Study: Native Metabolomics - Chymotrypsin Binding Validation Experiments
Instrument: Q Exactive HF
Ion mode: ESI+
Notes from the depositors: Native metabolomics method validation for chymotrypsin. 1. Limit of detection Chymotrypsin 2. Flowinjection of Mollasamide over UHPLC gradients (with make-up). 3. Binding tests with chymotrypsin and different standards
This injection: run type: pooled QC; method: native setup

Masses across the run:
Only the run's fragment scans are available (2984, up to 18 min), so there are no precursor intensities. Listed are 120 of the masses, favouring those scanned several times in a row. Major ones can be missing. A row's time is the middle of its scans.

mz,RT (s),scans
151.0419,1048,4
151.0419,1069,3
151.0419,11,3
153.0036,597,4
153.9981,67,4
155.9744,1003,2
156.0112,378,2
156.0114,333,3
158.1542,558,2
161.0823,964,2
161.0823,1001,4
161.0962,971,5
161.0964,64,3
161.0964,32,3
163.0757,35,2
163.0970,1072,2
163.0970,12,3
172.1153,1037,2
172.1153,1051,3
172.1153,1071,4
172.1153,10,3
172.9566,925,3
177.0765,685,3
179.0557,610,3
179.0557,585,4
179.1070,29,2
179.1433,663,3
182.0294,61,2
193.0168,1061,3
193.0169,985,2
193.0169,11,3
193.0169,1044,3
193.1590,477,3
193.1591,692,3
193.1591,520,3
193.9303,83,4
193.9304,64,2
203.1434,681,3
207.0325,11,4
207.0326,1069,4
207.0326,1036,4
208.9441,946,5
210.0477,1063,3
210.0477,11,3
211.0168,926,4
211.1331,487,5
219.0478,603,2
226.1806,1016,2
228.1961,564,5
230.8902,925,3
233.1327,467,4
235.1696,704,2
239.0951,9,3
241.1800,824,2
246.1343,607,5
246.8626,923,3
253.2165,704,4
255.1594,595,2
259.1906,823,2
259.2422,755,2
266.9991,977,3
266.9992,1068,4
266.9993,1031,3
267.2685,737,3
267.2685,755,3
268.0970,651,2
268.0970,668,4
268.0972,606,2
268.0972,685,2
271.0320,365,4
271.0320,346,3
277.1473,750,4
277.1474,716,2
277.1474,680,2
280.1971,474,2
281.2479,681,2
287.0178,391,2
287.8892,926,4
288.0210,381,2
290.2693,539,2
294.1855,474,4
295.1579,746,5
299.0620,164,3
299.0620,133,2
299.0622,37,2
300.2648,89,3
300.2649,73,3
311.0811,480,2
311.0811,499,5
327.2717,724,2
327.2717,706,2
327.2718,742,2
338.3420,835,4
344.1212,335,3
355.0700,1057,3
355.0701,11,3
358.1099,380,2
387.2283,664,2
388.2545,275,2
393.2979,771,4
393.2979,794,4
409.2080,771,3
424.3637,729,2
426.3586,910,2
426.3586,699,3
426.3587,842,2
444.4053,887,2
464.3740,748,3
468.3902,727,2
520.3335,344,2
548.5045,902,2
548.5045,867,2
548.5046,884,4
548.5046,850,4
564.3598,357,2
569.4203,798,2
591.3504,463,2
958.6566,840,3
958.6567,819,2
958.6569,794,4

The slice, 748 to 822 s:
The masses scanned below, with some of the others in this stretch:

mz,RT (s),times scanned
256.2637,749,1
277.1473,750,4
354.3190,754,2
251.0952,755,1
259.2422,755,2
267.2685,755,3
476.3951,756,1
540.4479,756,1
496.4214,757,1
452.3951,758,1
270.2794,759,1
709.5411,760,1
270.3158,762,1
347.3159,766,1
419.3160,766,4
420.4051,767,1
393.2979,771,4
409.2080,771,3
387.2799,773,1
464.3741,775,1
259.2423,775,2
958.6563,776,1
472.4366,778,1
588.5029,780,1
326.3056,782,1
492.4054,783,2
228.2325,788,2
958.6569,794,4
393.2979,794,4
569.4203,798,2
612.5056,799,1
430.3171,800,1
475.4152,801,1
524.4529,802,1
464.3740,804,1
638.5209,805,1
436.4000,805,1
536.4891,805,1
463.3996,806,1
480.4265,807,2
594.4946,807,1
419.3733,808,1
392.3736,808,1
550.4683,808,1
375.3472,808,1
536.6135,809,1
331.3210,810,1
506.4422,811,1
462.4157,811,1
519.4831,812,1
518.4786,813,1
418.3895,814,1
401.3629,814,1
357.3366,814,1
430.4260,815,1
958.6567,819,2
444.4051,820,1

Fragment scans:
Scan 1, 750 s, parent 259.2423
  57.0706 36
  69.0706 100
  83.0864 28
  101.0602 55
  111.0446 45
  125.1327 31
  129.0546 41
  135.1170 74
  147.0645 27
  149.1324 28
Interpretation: Best ion formula, uncertain: C19H31+. Confidence 0.78.
Peak formulas, by exact mass: 57.0706 = C4H9+; 69.0706 = C5H9+; 83.0864 = C6H11+; 125.1327 = C9H17+; 135.1170 = C10H15+; 149.1324 = C11H17+

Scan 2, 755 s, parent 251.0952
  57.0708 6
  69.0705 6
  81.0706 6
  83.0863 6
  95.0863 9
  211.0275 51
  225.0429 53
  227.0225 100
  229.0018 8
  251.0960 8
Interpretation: Fragments with one fitting formula: 95.0863 C7H11+, 83.0863 C6H11+, 81.0706 C6H9+, 69.0705 C5H9+. Formula: undetermined. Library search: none.

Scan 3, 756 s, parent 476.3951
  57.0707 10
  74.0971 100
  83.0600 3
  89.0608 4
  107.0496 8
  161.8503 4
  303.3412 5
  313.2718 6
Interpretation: Best ion formula, uncertain: C26H54NO6+. Another ion of the same compound would help confirm this. Confidence 0.52.
Peak formulas, by exact mass: 57.0707 = C4H9+; 74.0971 = C4H12N+; 107.0496 = C7H7O+

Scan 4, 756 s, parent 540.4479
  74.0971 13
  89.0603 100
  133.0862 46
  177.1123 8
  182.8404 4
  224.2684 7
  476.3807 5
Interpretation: Ion C28H62NO8+, likely [M+NH4]+ of C28H58O8; structure open. Confidence 0.92.
Possible structures for C28H58O8 [M+NH4]+ (probability): CCCCCCCCCCCCCCOCCOCCOCCOCCOCCOCCOCCO, p=38%; CCCCCCCCCCCCC(C)OCCOCCOCCOCCOCCOCCOCCO (in silico), p=8%; not listed, p=54%

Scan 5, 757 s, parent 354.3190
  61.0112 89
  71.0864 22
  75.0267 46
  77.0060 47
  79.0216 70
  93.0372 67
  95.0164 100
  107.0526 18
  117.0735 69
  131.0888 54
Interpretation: Formula: undetermined. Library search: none.

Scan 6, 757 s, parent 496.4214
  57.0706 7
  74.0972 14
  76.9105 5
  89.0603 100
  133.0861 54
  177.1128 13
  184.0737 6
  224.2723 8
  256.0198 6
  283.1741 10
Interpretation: Ion C26H58NO7+, likely [M+NH4]+ of C26H54O7; structure open. Confidence 0.93.
Peak formulas, by exact mass: 57.0706 = C4H9+

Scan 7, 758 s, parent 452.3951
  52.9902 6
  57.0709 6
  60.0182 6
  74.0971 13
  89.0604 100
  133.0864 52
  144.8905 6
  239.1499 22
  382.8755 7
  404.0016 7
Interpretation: Likely CCCCCCCCCCCCCCOCCOCCOCCOCCOCCO or a close isomer (C24H50O6, [M+NH4]+). Confidence 0.72.
Peak formulas, by exact mass: 57.0709 = C4H9+; 239.1499 = C10H23O6+

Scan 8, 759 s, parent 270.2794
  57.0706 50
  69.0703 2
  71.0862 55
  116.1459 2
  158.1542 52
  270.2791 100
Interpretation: Ion C17H36NO+, likely [M+H]+ of C17H35NO; structure open. Confidence 0.97.
Possible structures for C17H35NO [M+H]+ (probability): N,N-bis(2-ethylhexyl)formamide, CCCCC(CC)CN(C=O)CC(CC)CCCC, p=28%; N,N-dioctylformamide, CCCCCCCCN(C=O)CCCCCCCC, p=6%; N-octylnonanamide, CCCCCCCCNC(=O)CCCCCCCC, p=4%; not listed, p=62%
Peak formulas, by exact mass: 57.0706 = C4H9+; 71.0862 = C5H11+; 158.1542 = C9H20NO+; 270.2791 = C17H36NO+ (precursor)

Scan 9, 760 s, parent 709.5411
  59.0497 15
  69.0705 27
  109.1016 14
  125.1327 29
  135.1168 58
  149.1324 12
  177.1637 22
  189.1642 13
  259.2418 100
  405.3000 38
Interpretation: Best ion formula, uncertain: C45H73O6+. Confidence 0.66.
Peak formulas, by exact mass: 59.0497 = C3H7O+; 69.0705 = C5H9+; 109.1016 = C8H13+; 125.1327 = C9H17+; 135.1168 = C10H15+; 149.1324 = C11H17+; 177.1637 = C13H21+; 189.1642 = C14H21+

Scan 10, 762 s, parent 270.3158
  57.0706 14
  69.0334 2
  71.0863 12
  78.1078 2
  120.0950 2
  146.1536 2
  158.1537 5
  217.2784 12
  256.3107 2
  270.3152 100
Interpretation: The ion is C18H40N+.

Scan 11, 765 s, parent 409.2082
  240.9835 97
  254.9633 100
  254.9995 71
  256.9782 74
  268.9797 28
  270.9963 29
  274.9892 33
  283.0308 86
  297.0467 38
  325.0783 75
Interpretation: Formula: undetermined. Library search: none.

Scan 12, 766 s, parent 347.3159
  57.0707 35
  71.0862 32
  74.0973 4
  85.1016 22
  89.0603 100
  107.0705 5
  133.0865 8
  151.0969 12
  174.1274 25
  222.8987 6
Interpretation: [M+H]+ of C20H42O4; a weak lead is 2-[2-(2-tetradecoxyethoxy)ethoxy]ethanol, CCCCCCCCCCCCCCOCCOCCOCCO or something close to it. Confidence 0.70.
Peak formulas, by exact mass: 57.0707 = C4H9+; 71.0862 = C5H11+; 85.1016 = C6H13+; 107.0705 = C4H11O3+; 151.0969 = C6H15O4+

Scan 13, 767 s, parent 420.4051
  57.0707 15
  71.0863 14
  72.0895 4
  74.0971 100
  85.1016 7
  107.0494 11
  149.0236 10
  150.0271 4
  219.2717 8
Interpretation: Fragments with one fitting formula: 149.0236 C8H5O3+, 107.0494 C7H7O+, 85.1016 C6H13+, 74.0971 C4H12N+, 71.0863 C5H11+. Formula: undetermined. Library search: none.

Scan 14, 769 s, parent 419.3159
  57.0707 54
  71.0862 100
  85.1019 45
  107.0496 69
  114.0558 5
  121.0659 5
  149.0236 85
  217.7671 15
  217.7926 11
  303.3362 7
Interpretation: Ion C26H43O4+, likely [M+H]+ of C26H42O4; structure open. Confidence 0.95.
Peak formulas, by exact mass: 57.0707 = C4H9+; 71.0862 = C5H11+; 85.1019 = C6H13+; 107.0496 = C7H7O+; 121.0659 = C8H9O+; 149.0236 = C8H5O3+

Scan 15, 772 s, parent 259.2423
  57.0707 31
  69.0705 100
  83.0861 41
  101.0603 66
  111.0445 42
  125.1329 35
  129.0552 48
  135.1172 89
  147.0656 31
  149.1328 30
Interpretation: Best ion formula, uncertain: C19H31+. Confidence 0.78.
Peak formulas, by exact mass: 57.0707 = C4H9+; 69.0705 = C5H9+; 83.0861 = C6H11+; 125.1329 = C9H17+; 135.1172 = C10H15+; 149.1328 = C11H17+

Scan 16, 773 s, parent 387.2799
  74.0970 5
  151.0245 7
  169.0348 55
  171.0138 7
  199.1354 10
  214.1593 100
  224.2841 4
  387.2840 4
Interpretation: Ion C27H35N2+, likely [M+H]+ of C27H34N2; structure open. Confidence 0.74.
Possible structures for C27H34N2 [M+H]+ (probability): CC1=CC(C)(C)Nc2ccc(C(C)(C)c3ccc4c(c3)C(C)=CC(C)(C)N4)cc21, p=46%; not listed, p=54%
Peak formulas, by exact mass: 74.0970 = C4H12N+; 199.1354 = C14H17N+•; 214.1593 = C15H20N+; 387.2840 = C27H35N2+ (precursor)

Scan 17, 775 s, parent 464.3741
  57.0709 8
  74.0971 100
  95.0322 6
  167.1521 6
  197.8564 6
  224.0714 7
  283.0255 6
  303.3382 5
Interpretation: The ion is C28H50NO4+. Confidence 0.91.
Peak formulas, by exact mass: 57.0709 = C4H9+; 74.0971 = C4H12N+

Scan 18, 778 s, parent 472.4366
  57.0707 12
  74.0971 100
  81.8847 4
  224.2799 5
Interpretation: Best ion formula, uncertain: C28H58NO4+. Confidence 0.75.
Peak formulas, by exact mass: 57.0707 = C4H9+; 74.0971 = C4H12N+

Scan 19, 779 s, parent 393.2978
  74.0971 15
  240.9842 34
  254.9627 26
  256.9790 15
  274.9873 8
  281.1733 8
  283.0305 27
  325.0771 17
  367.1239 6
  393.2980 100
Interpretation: The ion is C22H42NaO4+. Another ion of the same compound would help confirm this. Some main peaks are unassigned, so the spectrum may be mixed.

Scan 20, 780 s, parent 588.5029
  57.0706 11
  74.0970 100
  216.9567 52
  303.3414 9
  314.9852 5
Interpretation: Fragments with one fitting formula: 74.0970 C4H12N+, 57.0706 C4H9+. Formula: undetermined. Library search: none.

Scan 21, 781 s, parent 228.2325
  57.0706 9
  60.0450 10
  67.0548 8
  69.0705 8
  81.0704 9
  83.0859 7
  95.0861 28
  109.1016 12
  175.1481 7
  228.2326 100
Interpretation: Ion C14H30NO+, likely [M+H]+ of C14H29NO; structure open. Confidence 0.83.
Peak formulas, by exact mass: 57.0706 = C4H9+; 60.0450 = C2H6NO+; 67.0548 = C5H7+; 69.0705 = C5H9+; 81.0704 = C6H9+; 83.0859 = C6H11+; 95.0861 = C7H11+; 109.1016 = C8H13+; 228.2326 = C14H30NO+ (precursor)

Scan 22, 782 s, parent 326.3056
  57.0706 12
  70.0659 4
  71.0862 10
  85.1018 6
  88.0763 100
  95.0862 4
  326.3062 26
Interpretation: The ion is C20H40NO2+. Confidence 1.00.
Peak formulas, by exact mass: 57.0706 = C4H9+; 71.0862 = C5H11+; 85.1018 = C6H13+; 88.0763 = C4H10NO+; 326.3062 = C20H40NO2+ (precursor)

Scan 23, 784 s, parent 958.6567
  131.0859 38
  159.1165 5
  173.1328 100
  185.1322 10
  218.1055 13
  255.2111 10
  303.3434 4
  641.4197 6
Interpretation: Best ion formula, uncertain: C62H88NO7+. Confidence 0.66.
Possible structures for C62H84O7 [M+NH4]+ (probability): CC(C)c1ccc2c(c1)CCC1C(C)(C(=O)OCC(CO)(COC(=O)C3(C)CCCC4(C)c5ccccc5CCC34)COC(=O)C3(C)CCCC4(C)c5ccc(C(C)C)cc5CCC34)CCCC21C (in silico), p=13%; not listed, p=87%
Peak formulas, by exact mass: 131.0859 = C10H11+; 159.1165 = C12H15+; 173.1328 = C13H17+; 255.2111 = C19H27+

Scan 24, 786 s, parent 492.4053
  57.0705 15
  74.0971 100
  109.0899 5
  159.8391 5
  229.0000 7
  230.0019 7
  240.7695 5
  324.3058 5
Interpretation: Candidate ion formulas, none certain: C30H54NO4+, score 0.83. The first would be C30H53NO4 as [M+H]+. Assuming C30H54NO4+: peaks explained: 74.0971 C4H12N+, 57.0705 C4H9+. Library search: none.

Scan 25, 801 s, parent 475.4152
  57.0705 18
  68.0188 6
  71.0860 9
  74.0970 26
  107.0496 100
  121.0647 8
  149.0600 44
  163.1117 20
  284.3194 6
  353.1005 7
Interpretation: [M+H]+ of C31H54O3; a weak lead is octadecyl 3-(3-tert-butyl-4-hydroxyphenyl)propanoate, CCCCCCCCCCCCCCCCCCOC(=O)CCc1ccc(O)c(C(C)(C)C)c1 or something close to it. Confidence 0.69.
Peak formulas, by exact mass: 57.0705 = C4H9+; 71.0860 = C5H11+; 107.0496 = C7H7O+; 121.0647 = C8H9O+; 149.0600 = C9H9O2+; 163.1117 = C11H15O+

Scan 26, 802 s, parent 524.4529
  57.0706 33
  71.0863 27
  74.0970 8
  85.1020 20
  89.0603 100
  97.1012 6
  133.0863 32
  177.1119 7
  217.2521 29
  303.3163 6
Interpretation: [M+NH4]+ of C28H58O7; a weak lead is CCCCCCCCCCCCCCCCOCCOCCOCCOCCOCCOCCO or something close to it. Confidence 0.66. Likely class: Organooxygen compounds.
Peak formulas, by exact mass: 57.0706 = C4H9+; 71.0863 = C5H11+; 85.1020 = C6H13+; 97.1012 = C7H13+

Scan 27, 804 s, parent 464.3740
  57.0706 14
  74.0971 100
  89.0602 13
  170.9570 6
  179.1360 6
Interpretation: The ion is C28H50NO4+. Confidence 0.93.
Peak formulas, by exact mass: 57.0706 = C4H9+; 74.0971 = C4H12N+

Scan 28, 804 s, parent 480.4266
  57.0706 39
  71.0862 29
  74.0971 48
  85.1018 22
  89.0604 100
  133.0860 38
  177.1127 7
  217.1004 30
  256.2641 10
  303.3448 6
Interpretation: The ion is C26H58NO6+. Confidence 0.98. Likely class: Organooxygen compounds.
Peak formulas, by exact mass: 57.0706 = C4H9+; 71.0862 = C5H11+; 85.1018 = C6H13+; 256.2641 = C16H34NO+

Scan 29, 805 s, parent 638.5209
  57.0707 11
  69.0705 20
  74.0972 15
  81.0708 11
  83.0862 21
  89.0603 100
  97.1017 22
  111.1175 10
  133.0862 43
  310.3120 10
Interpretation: [M+NH4]+ of C34H68O9; a weak lead is CCCCCCCCC=CCCCCCCCCOCCOCCOCCOCCOCCOCCOCCOCCO or something close to it. Confidence 0.51. Likely class: Organooxygen compounds.
Peak formulas, by exact mass: 57.0707 = C4H9+; 69.0705 = C5H9+; 81.0708 = C6H9+; 83.0862 = C6H11+; 97.1017 = C7H13+; 111.1175 = C8H15+; 310.3120 = C20H40NO+

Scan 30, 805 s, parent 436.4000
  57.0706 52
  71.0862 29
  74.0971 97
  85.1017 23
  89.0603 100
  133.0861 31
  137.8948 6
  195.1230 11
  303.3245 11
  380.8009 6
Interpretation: The ion is C24H54NO5+. Confidence 0.99.
Peak formulas, by exact mass: 57.0706 = C4H9+; 71.0862 = C5H11+; 85.1017 = C6H13+; 195.1230 = C8H19O5+

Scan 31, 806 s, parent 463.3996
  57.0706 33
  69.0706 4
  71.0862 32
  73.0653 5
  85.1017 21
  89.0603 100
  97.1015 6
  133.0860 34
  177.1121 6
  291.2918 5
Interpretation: [M+H]+ of C26H54O6; a weak lead is CCCCCCCCCCCCOCCOCCOCCOCCOCCOCCCC or something close to it. Confidence 0.55.
Peak formulas, by exact mass: 57.0706 = C4H9+; 69.0706 = C5H9+; 71.0862 = C5H11+; 73.0653 = C4H9O+; 85.1017 = C6H13+; 97.1015 = C7H13+

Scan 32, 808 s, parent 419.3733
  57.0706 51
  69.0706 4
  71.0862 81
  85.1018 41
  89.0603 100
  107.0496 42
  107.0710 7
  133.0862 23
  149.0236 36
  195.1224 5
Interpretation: Best ion formula, uncertain: C24H51O5+. Confidence 0.65.
Possible structures for C24H50O5 [M+H]+ (probability): 2-[2-[2-(2-hexadecoxyethoxy)ethoxy]ethoxy]ethanol, CCCCCCCCCCCCCCCCOCCOCCOCCOCCO, p=49%; not listed, p=51%
Peak formulas, by exact mass: 57.0706 = C4H9+; 69.0706 = C5H9+; 71.0862 = C5H11+; 85.1018 = C6H13+; 107.0496 = C7H7O+; 107.0710 = C4H11O3+

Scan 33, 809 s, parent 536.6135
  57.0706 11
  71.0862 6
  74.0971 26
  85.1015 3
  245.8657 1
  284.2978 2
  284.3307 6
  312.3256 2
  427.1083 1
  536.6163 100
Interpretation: The ion is C37H78N+. Confidence 1.00. Likely class: Organonitrogen compounds.
Peak formulas, by exact mass: 57.0706 = C4H9+; 71.0862 = C5H11+; 74.0971 = C4H12N+; 85.1015 = C6H13+; 536.6163 = C37H78N+ (precursor)

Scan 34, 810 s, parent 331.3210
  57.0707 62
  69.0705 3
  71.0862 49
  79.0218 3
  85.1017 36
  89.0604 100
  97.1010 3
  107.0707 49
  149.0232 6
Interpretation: Ion C20H43O3+, likely [M+H]+ of C20H42O3; structure open. Confidence 0.98.
Possible structures for C20H42O3 [M+H]+ (probability): 1-[2-(2-butoxyethoxy)ethoxy]dodecane, CCCCCCCCCCCCOCCOCCOCCCC, p=49%; 2-(2-hexadecoxyethoxy)ethanol, CCCCCCCCCCCCCCCCOCCOCCO, p=9%; not listed, p=42%
Peak formulas, by exact mass: 57.0707 = C4H9+; 71.0862 = C5H11+; 85.1017 = C6H13+; 107.0707 = C4H11O3+

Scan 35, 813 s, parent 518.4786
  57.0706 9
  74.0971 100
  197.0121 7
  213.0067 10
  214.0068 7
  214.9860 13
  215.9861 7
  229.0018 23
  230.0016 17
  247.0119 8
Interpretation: Fragments with one fitting formula: 74.0971 C4H12N+. Candidate ion formulas, none certain: C30H64NO5+, score 0.14. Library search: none.

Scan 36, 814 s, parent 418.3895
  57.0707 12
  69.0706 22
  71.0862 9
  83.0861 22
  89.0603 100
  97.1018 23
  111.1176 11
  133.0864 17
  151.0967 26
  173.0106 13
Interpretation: Ion C24H52NO4+, likely [M+NH4]+ of C24H48O4; structure open. Confidence 0.94. Likely class: Organooxygen compounds.
Possible structures for C24H48O4 [M+NH4]+ (probability): 2-[2-[2-[(Z)-octadec-9-enoxy]ethoxy]ethoxy]ethanol, CCCCCCCCC=CCCCCCCCCOCCOCCOCCO, p=44%; not listed, p=56%
Peak formulas, by exact mass: 57.0707 = C4H9+; 69.0706 = C5H9+; 71.0862 = C5H11+; 83.0861 = C6H11+; 97.1018 = C7H13+; 111.1176 = C8H15+; 151.0967 = C6H15O4+

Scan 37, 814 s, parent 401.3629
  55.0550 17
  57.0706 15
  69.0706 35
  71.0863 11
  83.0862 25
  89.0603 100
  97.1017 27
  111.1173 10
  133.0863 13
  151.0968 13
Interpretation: Comes out with scan 36, and together they fit one molecule, C24H48O4, as [M+NH4]+ there and [M+H]+ here. The ion is then C24H49O4+.
Possible structures for C24H48O4 [M+H]+ (probability): 2-[2-[2-[(Z)-octadec-9-enoxy]ethoxy]ethoxy]ethanol, CCCCCCCCC=CCCCCCCCCOCCOCCOCCO, p=47%; not listed, p=53%
Peak formulas, by exact mass: 55.0550 = C4H7+; 57.0706 = C4H9+; 69.0706 = C5H9+; 71.0863 = C5H11+; 83.0862 = C6H11+; 97.1017 = C7H13+; 111.1173 = C8H15+; 151.0968 = C6H15O4+

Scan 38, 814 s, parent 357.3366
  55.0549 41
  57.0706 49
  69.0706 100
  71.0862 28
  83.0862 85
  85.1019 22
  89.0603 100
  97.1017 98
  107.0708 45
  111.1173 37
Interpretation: Ion C22H45O3+, likely [M+H]+ of C22H44O3; structure open. Confidence 0.90.
Possible structures for C22H44O3 [M+H]+ (probability): 20-hydroxyicosyl acetate, CC(=O)OCCCCCCCCCCCCCCCCCCCCO, p=23%; not listed, p=77%
Peak formulas, by exact mass: 55.0549 = C4H7+; 57.0706 = C4H9+; 69.0706 = C5H9+; 71.0862 = C5H11+; 83.0862 = C6H11+; 85.1019 = C6H13+; 97.1017 = C7H13+; 107.0708 = C4H11O3+; 111.1173 = C8H15+

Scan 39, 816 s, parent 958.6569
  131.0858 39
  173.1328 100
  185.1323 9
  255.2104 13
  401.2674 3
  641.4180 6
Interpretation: Best ion formula, uncertain: C62H88NO7+. Confidence 0.66.
Possible structures for C62H84O7 [M+NH4]+ (probability): CC(C)c1ccc2c(c1)CCC1C(C)(C(=O)OCC(CO)(COC(=O)C3(C)CCCC4(C)c5ccccc5CCC34)COC(=O)C3(C)CCCC4(C)c5ccc(C(C)C)cc5CCC34)CCCC21C (in silico), p=13%; not listed, p=87%
Peak formulas, by exact mass: 131.0858 = C10H11+; 173.1328 = C13H17+; 185.1323 = C14H17+

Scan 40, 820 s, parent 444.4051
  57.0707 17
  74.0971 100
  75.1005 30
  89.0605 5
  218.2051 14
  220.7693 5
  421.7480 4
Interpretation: Best ion formula, uncertain: C26H54NO4+. Another ion of the same compound would help confirm this. Confidence 0.54.
Peak formulas, by exact mass: 57.0707 = C4H9+; 74.0971 = C4H12N+

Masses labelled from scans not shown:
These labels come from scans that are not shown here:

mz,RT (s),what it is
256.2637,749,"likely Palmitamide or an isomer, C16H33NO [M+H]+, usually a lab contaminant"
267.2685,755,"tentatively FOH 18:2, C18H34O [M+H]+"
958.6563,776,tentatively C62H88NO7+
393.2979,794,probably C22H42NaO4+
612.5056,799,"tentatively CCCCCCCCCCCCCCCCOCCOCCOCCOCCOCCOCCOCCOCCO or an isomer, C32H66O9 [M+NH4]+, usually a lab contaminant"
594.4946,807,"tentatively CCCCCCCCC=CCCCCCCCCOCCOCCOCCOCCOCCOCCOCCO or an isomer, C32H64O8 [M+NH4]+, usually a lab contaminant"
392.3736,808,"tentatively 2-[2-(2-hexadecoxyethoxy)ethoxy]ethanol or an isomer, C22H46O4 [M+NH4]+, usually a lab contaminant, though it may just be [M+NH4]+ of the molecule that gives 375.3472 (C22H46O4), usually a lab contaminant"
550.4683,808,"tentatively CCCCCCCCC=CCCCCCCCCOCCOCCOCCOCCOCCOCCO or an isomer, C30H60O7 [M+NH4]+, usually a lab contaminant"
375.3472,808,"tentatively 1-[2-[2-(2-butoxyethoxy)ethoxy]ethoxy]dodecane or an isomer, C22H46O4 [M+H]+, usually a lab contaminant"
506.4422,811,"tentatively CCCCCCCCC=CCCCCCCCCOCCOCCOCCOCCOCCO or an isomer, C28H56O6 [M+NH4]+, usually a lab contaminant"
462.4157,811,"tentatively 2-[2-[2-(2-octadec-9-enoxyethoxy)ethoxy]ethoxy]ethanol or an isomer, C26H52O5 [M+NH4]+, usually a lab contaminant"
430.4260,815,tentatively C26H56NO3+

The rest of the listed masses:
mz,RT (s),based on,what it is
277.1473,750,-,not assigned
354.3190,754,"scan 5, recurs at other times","not assigned (perhaps background, or a peak's tail)"
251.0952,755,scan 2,not assigned
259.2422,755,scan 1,tentatively C19H31+
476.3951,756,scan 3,tentatively C26H54NO6+
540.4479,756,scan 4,probably C28H58O8 [M+NH4]+
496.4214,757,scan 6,probably C26H54O7 [M+NH4]+
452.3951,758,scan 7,"likely CCCCCCCCCCCCCCOCCOCCOCCOCCOCCO or an isomer, C24H50O6 [M+NH4]+, usually a lab contaminant"
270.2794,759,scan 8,probably C17H35NO [M+H]+
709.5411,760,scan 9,tentatively C45H73O6+
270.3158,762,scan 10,probably C18H40N+
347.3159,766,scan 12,"tentatively 2-[2-(2-tetradecoxyethoxy)ethoxy]ethanol or an isomer, C20H42O4 [M+H]+, usually a lab contaminant"
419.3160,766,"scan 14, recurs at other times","probably C26H42O4 [M+H]+ (perhaps background, or a peak's tail)"
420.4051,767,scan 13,not assigned
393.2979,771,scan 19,probably C22H42NaO4+ (the spectrum may be mixed)
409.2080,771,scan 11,not assigned
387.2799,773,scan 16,probably C27H34N2 [M+H]+
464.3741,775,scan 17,C28H50NO4+
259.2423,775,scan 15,tentatively C19H31+
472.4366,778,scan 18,tentatively C28H58NO4+
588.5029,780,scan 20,not assigned
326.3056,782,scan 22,C20H40NO2+
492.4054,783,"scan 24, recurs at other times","not assigned (perhaps background, or a peak's tail)"
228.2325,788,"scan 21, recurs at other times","probably C14H29NO [M+H]+ (perhaps background, or a peak's tail)"
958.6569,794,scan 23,tentatively C62H88NO7+
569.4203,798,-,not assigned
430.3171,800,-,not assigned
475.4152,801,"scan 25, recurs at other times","tentatively octadecyl 3-(3-tert-butyl-4-hydroxyphenyl)propanoate or an isomer, C31H54O3 [M+H]+, usually a lab contaminant (perhaps background, or a peak's tail)"
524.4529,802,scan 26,"tentatively CCCCCCCCCCCCCCCCOCCOCCOCCOCCOCCOCCO or an isomer, C28H58O7 [M+NH4]+, usually a lab contaminant"
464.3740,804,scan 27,C28H50NO4+
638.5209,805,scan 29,"tentatively CCCCCCCCC=CCCCCCCCCOCCOCCOCCOCCOCCOCCOCCOCCO or an isomer, C34H68O9 [M+NH4]+, usually a lab contaminant"
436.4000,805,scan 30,C24H54NO5+
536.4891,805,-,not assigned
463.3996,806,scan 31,"tentatively CCCCCCCCCCCCOCCOCCOCCOCCOCCOCCCC or an isomer, C26H54O6 [M+H]+, usually a lab contaminant"
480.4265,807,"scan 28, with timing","probably [M+NH4]+ of the molecule that gives 463.3996 (tentatively CCCCCCCCCCCCOCCOCCOCCOCCOCCOCCCC or an isomer), usually a lab contaminant"
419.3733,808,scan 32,tentatively C24H51O5+
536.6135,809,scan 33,C37H78N+
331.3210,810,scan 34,probably C20H42O3 [M+H]+
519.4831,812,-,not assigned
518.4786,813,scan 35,not assigned
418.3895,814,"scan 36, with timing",probably [M+NH4]+ of the molecule that gives 401.3629 (C24H48O4)
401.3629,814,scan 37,probably C24H48O4 [M+H]+
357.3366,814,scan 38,probably C22H44O3 [M+H]+
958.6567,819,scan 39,tentatively C62H88NO7+
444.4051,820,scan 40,tentatively C26H54NO4+

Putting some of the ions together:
- At 806 s, 2 masses probably come from one molecule, tentatively CCCCCCCCCCCCOCCOCCOCCOCCOCCOCCCC or an isomer (C26H54O6), usually a lab contaminant: 463.3996 [M+H]+ and 480.4265 [M+NH4]+.
- At 814 s, 2 masses probably come from one molecule, C24H48O4: 401.3629 [M+H]+ and 418.3895 [M+NH4]+.